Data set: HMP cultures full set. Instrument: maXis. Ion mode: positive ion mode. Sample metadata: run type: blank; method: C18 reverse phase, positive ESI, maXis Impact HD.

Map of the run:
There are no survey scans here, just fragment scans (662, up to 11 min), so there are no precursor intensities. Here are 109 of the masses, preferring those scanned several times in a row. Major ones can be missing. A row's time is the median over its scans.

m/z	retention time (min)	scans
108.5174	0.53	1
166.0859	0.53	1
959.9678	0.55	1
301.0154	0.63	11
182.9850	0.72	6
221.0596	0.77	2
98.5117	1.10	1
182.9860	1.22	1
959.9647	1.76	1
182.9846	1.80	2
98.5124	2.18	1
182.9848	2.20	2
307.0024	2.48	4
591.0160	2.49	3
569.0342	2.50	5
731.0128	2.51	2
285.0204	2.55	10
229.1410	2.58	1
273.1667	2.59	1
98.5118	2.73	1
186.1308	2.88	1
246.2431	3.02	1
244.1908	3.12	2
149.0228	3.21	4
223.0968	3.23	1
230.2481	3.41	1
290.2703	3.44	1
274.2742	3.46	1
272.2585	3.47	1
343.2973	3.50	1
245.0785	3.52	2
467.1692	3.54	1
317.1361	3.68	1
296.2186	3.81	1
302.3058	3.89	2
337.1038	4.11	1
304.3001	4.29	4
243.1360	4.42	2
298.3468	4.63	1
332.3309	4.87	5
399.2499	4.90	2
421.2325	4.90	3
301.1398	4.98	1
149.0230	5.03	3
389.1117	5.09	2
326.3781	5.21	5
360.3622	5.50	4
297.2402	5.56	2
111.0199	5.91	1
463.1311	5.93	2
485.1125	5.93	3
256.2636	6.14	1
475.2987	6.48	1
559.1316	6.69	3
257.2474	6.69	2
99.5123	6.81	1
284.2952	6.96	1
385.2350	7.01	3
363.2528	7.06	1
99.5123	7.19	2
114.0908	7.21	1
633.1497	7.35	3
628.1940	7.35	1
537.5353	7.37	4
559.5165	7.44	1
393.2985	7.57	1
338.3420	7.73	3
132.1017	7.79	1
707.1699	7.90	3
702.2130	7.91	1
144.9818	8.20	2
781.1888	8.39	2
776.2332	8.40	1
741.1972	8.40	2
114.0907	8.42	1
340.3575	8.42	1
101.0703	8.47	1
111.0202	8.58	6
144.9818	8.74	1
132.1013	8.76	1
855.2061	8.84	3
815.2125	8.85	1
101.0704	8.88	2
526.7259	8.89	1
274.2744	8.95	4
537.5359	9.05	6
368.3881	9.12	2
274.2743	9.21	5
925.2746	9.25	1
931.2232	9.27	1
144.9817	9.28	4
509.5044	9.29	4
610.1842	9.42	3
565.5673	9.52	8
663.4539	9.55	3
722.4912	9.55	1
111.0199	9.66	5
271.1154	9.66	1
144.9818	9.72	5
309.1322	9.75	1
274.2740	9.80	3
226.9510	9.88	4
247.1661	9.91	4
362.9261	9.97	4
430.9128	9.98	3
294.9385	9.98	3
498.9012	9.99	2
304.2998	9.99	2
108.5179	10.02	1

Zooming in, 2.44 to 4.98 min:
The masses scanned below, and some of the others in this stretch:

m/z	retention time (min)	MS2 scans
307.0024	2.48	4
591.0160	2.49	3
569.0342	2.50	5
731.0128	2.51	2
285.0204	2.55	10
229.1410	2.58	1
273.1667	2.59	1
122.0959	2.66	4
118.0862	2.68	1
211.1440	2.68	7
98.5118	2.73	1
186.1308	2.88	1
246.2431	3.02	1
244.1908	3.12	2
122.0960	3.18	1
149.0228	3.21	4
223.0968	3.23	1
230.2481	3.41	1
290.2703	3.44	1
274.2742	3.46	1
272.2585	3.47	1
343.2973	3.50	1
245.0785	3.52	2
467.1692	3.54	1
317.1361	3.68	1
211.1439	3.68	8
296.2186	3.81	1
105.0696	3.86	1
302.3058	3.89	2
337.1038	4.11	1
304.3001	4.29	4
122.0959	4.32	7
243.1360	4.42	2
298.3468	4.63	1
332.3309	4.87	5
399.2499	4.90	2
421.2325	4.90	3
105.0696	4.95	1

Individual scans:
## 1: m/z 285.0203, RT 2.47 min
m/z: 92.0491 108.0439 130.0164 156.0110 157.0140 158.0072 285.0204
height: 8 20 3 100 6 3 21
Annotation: Putatively Sulfachloropyridazine (C10H9ClN4O2S, [M+H]+): Nc1ccc(S(=O)(=O)Nc2ccc(Cl)nn2)cc1 Alternative with the same formula: Sulfaclozine (Nc1ccc(S(=O)(=O)Nc2cncc(Cl)n2)cc1). Belongs to Benzene and substituted derivatives.
Peaks:
285.0204 = C10H10ClN4O2S+ precursor
156.0110 = C6H6NO2S+ (C4H4ClN3 lost)
130.0164 = C4H5ClN3+ (C6H5NO2S lost)
108.0439 = C6H6NO+ (C4H4ClN3OS lost)
92.0491 = C6H6N+ (C4H4ClN3O2S lost)

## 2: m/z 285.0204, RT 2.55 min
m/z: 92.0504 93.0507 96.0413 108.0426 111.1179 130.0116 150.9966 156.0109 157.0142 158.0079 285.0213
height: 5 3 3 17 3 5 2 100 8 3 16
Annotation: Likely Sulfachloropyridazine, Nc1ccc(S(=O)(=O)Nc2ccc(Cl)nn2)cc1 (C10H9ClN4O2S, [M+H]+). Estimated probability 0.87.
Ranked candidates for C10H9ClN4O2S [M+H]+:
Sulfachloropyridazine, Nc1ccc(S(=O)(=O)Nc2ccc(Cl)nn2)cc1 0.87
Sulfaclozine, Nc1ccc(S(=O)(=O)Nc2cncc(Cl)n2)cc1 0.04
other 0.09
Peaks:
285.0213 = C10H10ClN4O2S+ precursor
156.0109 = C6H6NO2S+ (C4H4ClN3 lost)
108.0426 = C4H4N4+•
92.0504 = C6H6N+ (C4H4ClN3O2S lost)

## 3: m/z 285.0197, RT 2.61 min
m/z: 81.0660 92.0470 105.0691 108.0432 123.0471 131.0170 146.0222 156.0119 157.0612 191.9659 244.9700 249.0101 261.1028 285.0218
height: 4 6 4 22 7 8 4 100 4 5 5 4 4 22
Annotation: [M+H]+ of C10H9ClN4O2S; best candidate, uncertain: Sulfachloropyridazine, Nc1ccc(S(=O)(=O)Nc2ccc(Cl)nn2)cc1. Estimated probability 0.56. Likely class: Benzene and substituted derivatives.
Ranked candidates for C10H9ClN4O2S [M+H]+:
Sulfachloropyridazine, Nc1ccc(S(=O)(=O)Nc2ccc(Cl)nn2)cc1 0.56
Sulfaclozine, Nc1ccc(S(=O)(=O)Nc2cncc(Cl)n2)cc1 0.32
4-amino-N-(3-chloropyrazin-2-yl)benzenesulfonamide, Nc1ccc(S(=O)(=O)Nc2nccnc2Cl)cc1 0.04
sulfachlorpyrazine, Nc1ccc(S(=O)(=O)Nc2cnc(Cl)cn2)cc1 0.03
other 0.05
Peaks:
285.0218 = C10H10ClN4O2S+ precursor
156.0119 = C6H6NO2S+ (C4H4ClN3 lost)
131.0170 = C5H7O2S+ (C5H3ClN4 lost)
108.0432 = C6H6NO+ (C4H4ClN3OS lost)

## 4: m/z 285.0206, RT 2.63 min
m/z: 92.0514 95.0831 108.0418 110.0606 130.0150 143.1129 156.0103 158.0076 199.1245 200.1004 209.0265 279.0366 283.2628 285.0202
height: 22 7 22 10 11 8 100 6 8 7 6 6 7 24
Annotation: [M+H]+ of C10H9ClN4O2S; best candidate, uncertain: Sulfachloropyridazine, Nc1ccc(S(=O)(=O)Nc2ccc(Cl)nn2)cc1. This scan alone may not settle the call. Estimated probability 0.52.
Ranked candidates for C10H9ClN4O2S [M+H]+:
Sulfachloropyridazine, Nc1ccc(S(=O)(=O)Nc2ccc(Cl)nn2)cc1 0.52
Sulfaclozine, Nc1ccc(S(=O)(=O)Nc2cncc(Cl)n2)cc1 0.35
other 0.13
Peaks:
285.0202 = C10H10ClN4O2S+ precursor
156.0103 = C6H6NO2S+ (C4H4ClN3 lost)
110.0606 = C6H8NO+ (C4H2ClN3OS lost)
108.0418 = C4H4N4+•

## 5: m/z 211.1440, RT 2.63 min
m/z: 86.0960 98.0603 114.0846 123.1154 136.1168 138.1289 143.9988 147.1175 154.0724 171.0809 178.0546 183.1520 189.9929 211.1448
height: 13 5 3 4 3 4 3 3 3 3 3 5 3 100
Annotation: Tentative composition C11H19N2O2+.

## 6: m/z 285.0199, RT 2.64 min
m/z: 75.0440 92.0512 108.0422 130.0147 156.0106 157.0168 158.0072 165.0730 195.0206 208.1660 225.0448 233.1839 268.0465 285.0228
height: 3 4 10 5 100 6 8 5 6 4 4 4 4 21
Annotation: Likely Sulfachloropyridazine, Nc1ccc(S(=O)(=O)Nc2ccc(Cl)nn2)cc1 (C10H9ClN4O2S, [M+H]+). Estimated probability 0.72. Likely class: Benzene and substituted derivatives.
Ranked candidates for C10H9ClN4O2S [M+H]+:
Sulfachloropyridazine, Nc1ccc(S(=O)(=O)Nc2ccc(Cl)nn2)cc1 0.72
Sulfaclozine, Nc1ccc(S(=O)(=O)Nc2cncc(Cl)n2)cc1 0.09
other 0.19
Peaks:
285.0228 = C10H10ClN4O2S+ precursor
156.0106 = C6H6NO2S+ (C4H4ClN3 lost)
108.0422 = C4H4N4+•

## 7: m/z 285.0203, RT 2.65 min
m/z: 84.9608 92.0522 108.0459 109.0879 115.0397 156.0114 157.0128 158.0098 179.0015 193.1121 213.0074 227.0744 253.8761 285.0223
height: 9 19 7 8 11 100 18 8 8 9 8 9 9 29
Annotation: [M+H]+ of C10H9ClN4O2S; best candidate, uncertain: Sulfaclozine, Nc1ccc(S(=O)(=O)Nc2cncc(Cl)n2)cc1. Estimated probability 0.56.
Ranked candidates for C10H9ClN4O2S [M+H]+:
Sulfaclozine, Nc1ccc(S(=O)(=O)Nc2cncc(Cl)n2)cc1 0.56
Sulfachloropyridazine, Nc1ccc(S(=O)(=O)Nc2ccc(Cl)nn2)cc1 0.37
sulfachlorpyrazine, Nc1ccc(S(=O)(=O)Nc2cnc(Cl)cn2)cc1 0.03
other 0.04
Peaks:
285.0223 = C10H10ClN4O2S+ precursor
156.0114 = C6H6NO2S+ (C4H4ClN3 lost)

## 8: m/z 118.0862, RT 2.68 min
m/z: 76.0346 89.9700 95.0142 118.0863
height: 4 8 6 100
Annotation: Composition C5H12NO2+; not identified further.

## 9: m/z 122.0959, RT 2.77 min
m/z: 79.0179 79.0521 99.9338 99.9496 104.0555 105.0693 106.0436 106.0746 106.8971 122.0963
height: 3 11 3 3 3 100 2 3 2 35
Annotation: Composition C8H12N+; not identified further. Estimated probability 0.92. Likely class: Benzene and substituted derivatives. This scan alone may not settle the call.
Peaks:
122.0963 = C8H12N+ precursor
105.0693 = C8H9+ (NH3 lost)

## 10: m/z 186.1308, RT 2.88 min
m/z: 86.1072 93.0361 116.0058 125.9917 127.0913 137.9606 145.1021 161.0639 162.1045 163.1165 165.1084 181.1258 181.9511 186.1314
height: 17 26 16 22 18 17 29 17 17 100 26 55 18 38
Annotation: No formula scored well. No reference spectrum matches.

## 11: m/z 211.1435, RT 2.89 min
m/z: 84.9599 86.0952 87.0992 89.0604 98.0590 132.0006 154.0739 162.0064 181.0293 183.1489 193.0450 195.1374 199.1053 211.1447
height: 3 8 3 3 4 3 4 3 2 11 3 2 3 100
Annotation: Tentative composition C11H19N2O2+.

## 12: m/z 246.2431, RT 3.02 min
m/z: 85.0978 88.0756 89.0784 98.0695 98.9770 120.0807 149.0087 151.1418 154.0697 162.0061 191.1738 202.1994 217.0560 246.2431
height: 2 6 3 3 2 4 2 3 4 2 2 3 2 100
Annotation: Tentative composition C14H32NO2+.

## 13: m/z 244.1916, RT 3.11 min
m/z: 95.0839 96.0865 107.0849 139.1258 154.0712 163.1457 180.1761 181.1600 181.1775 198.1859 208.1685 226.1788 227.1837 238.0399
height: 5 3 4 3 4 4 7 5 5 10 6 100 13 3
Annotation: C13H26NO3+; most likely C13H25NO3 as [M+H]+. No structure assigned. This scan alone may not settle the call. Estimated probability 0.73.
Peaks:
226.1788 = C13H24NO2+ (H2O lost)
208.1685 = C13H22NO+ (2 H2O lost)
198.1859 = C12H24NO+ (CH2O2 lost)

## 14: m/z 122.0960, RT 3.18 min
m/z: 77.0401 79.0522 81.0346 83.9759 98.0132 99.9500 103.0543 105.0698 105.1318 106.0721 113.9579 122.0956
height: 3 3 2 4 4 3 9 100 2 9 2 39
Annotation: Composition C8H12N+; not identified further. This scan alone may not settle the call. Estimated probability 0.92.
Peaks:
122.0956 = C8H12N+ precursor
105.0698 = C8H9+ (NH3 lost)

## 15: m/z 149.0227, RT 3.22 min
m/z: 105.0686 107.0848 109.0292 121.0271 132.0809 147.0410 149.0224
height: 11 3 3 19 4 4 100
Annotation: Tentative composition C8H5O3+. Estimated probability 0.55.
Peaks:
149.0224 = C8H5O3+ precursor
121.0271 = C7H5O2+ (CO lost)

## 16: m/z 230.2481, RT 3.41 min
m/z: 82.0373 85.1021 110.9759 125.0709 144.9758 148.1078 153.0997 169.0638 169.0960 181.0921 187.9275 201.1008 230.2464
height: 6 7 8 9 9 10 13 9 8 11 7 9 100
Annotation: Tentative composition C14H32NO+.

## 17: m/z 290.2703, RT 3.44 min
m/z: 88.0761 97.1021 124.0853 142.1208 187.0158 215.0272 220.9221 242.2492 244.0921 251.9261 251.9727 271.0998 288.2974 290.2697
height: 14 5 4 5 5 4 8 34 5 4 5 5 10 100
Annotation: Tentative composition C16H36NO3+. This scan alone may not settle the call.

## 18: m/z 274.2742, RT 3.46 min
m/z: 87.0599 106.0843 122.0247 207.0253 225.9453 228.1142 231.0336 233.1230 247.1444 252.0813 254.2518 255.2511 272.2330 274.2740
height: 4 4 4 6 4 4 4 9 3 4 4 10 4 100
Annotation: Tentative composition C16H36NO2+.

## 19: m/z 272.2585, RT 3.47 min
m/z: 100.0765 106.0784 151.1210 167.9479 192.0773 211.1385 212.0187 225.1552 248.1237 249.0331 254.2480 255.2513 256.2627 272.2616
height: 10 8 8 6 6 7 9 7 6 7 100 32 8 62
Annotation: Neutral losses: H2O to 254.2480. By mass alone: 100.0765 C5H10NO+. No formula scored well. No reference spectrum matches.

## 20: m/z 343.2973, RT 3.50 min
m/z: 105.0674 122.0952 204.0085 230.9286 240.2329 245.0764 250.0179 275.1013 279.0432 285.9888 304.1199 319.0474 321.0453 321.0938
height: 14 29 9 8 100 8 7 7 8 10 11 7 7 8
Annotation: Tentative composition C19H39N2O3+. Estimated probability 0.67.
Peaks:
240.2329 = C15H30NO+ (C4H9NO2 lost)
122.0952 = C8H12N+

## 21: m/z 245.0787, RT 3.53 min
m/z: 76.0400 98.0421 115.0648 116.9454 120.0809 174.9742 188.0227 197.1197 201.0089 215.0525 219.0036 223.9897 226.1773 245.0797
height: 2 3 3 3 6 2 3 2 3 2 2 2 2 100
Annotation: By mass alone: 76.0400 C2H6NO2+. No formula scored well. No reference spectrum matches.

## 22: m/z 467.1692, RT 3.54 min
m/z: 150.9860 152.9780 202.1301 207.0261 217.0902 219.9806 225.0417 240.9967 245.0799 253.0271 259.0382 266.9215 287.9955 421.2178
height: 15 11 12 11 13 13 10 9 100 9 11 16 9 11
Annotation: Tentative composition C24H28NaO8+. This scan alone may not settle the call. Estimated probability 0.75.
Peaks:
245.0799 = C14H13O4+
207.0261 = C8H8NaO5+
152.9780 = C4H2NaO5+

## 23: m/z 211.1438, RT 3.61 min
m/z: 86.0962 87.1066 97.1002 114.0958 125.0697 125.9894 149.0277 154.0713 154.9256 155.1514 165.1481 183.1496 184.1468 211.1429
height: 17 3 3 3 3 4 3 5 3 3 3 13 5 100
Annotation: Composition C11H19N2O2+; not identified further.

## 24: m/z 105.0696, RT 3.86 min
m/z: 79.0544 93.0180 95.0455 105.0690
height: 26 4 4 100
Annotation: Composition C8H9+; not identified further. Estimated probability 0.99.
Peaks:
105.0690 = C8H9+ precursor
79.0544 = C6H7+ (C2H2 lost)

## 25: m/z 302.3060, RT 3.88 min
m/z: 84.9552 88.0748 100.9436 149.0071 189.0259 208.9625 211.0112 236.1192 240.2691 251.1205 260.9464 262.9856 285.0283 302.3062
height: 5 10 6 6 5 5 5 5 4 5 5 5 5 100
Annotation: Tentative composition C18H40NO2+.

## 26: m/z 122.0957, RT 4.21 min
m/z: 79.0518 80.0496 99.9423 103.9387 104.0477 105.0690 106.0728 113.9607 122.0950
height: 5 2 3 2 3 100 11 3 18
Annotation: Composition C8H12N+; not identified further. Estimated probability 1.00. Likely class: Benzene and substituted derivatives.
Peaks:
122.0950 = C8H12N+ precursor
105.0690 = C8H9+ (NH3 lost)

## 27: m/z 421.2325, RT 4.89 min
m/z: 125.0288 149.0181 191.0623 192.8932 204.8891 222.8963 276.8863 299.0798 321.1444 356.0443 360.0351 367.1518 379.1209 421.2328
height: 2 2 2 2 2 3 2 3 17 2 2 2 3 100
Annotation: Likely Tri(butoxyethyl)phosphate, CCCCOCCOP(=O)(OCCOCCCC)OCCOCCCC (C18H39O7P, [M+Na]+).

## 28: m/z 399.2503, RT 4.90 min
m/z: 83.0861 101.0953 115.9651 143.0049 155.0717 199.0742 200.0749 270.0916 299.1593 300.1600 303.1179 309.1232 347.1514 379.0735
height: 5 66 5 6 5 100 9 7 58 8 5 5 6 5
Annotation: Comes out with scan 27, and the two masses fit one molecule, C18H39O7P, as [M+Na]+ there and [M+H]+ here. Level 3: C18H39O7P | [M+H]+ | Tri(butoxyethyl)phosphate or isomer | CCCCOCCOP(=O)(OCCOCCCC)OCCOCCCC.
Peaks:
299.1593 = C12H28O6P+ (C6H12O lost)
101.0953 = C6H13O+
83.0861 = C6H11+

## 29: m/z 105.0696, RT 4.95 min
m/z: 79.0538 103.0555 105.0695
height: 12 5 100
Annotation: Composition C8H9+; not identified further. Estimated probability 1.00.
Ranked candidates for C8H10O [M+H-H2O]+:
1-Phenylethanol, CC(O)c1ccccc1 0.25
1-ethenylcyclohexa-2,4-dien-1-ol, C=CC1(O)C=CC=CC1 0.04
other 0.71
Peaks:
105.0695 = C8H9+ precursor
79.0538 = C6H7+ (C2H2 lost)

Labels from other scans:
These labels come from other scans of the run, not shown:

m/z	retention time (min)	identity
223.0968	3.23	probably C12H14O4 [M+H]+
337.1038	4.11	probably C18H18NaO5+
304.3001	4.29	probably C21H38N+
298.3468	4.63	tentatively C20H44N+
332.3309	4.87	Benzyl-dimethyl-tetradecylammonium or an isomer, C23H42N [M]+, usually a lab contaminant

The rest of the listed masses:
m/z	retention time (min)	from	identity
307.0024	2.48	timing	probably [M+Na]+ of the molecule that gives 285.0204 (putatively Sulfachloropyridazine or an isomer), often an added standard
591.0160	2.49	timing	probably [2M+Na]+ of the molecule that gives 285.0204 (putatively Sulfachloropyridazine or an isomer), often an added standard
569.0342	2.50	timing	probably [2M+H]+ of the molecule that gives 285.0204 (putatively Sulfachloropyridazine or an isomer), often an added standard
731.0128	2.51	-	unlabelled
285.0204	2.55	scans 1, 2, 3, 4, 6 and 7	putatively Sulfachloropyridazine or an isomer, C10H9ClN4O2S [M+H]+, often an added standard
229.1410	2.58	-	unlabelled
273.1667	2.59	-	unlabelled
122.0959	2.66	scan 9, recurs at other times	probably C8H12N+ (perhaps background, or a peak's tail)
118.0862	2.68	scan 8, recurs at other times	probably C5H12NO2+ (perhaps background, or a peak's tail)
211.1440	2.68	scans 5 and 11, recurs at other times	tentatively C11H19N2O2+ (perhaps background, or a peak's tail)
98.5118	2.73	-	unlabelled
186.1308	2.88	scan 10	unlabelled
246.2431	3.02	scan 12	tentatively C14H32NO2+
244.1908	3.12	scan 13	probably C13H25NO3 [M+H]+
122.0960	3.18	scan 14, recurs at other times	probably C8H12N+ (perhaps background, or a peak's tail)
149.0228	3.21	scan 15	tentatively C8H5O3+
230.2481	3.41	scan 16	tentatively C14H32NO+
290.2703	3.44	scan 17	tentatively C16H36NO3+
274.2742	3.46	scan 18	tentatively C16H36NO2+
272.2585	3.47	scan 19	unlabelled
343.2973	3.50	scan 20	tentatively C19H39N2O3+
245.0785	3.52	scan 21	unlabelled
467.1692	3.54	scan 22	tentatively C24H28NaO8+
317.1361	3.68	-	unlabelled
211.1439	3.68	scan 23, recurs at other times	probably C11H19N2O2+ (perhaps background, or a peak's tail)
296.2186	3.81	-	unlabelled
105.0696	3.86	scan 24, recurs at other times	C8H9+ (perhaps background, or a peak's tail)
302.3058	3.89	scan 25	tentatively C18H40NO2+
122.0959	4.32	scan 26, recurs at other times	C8H12N+ (perhaps background, or a peak's tail)
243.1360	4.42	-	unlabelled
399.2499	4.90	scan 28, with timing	probably [M+H]+ of the molecule that gives 421.2325 (likely Tri(butoxyethyl)phosphate), usually a lab contaminant
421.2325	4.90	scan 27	likely Tri(butoxyethyl)phosphate, C18H39O7P [M+Na]+, usually a lab contaminant
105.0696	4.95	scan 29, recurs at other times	C8H9+ (perhaps background, or a peak's tail)

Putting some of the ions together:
- At 2.55 min, 4 masses probably come from one molecule, putatively Sulfachloropyridazine or an isomer (C10H9ClN4O2S), often an added standard: 285.0204 [M+H]+, 307.0024 [M+Na]+, 569.0342 [2M+H]+ and 591.0160 [2M+Na]+.
- At 4.90 min, 2 masses probably come from one molecule, likely Tri(butoxyethyl)phosphate (C18H39O7P), usually a lab contaminant: 421.2325 [M+Na]+ and 399.2499 [M+H]+.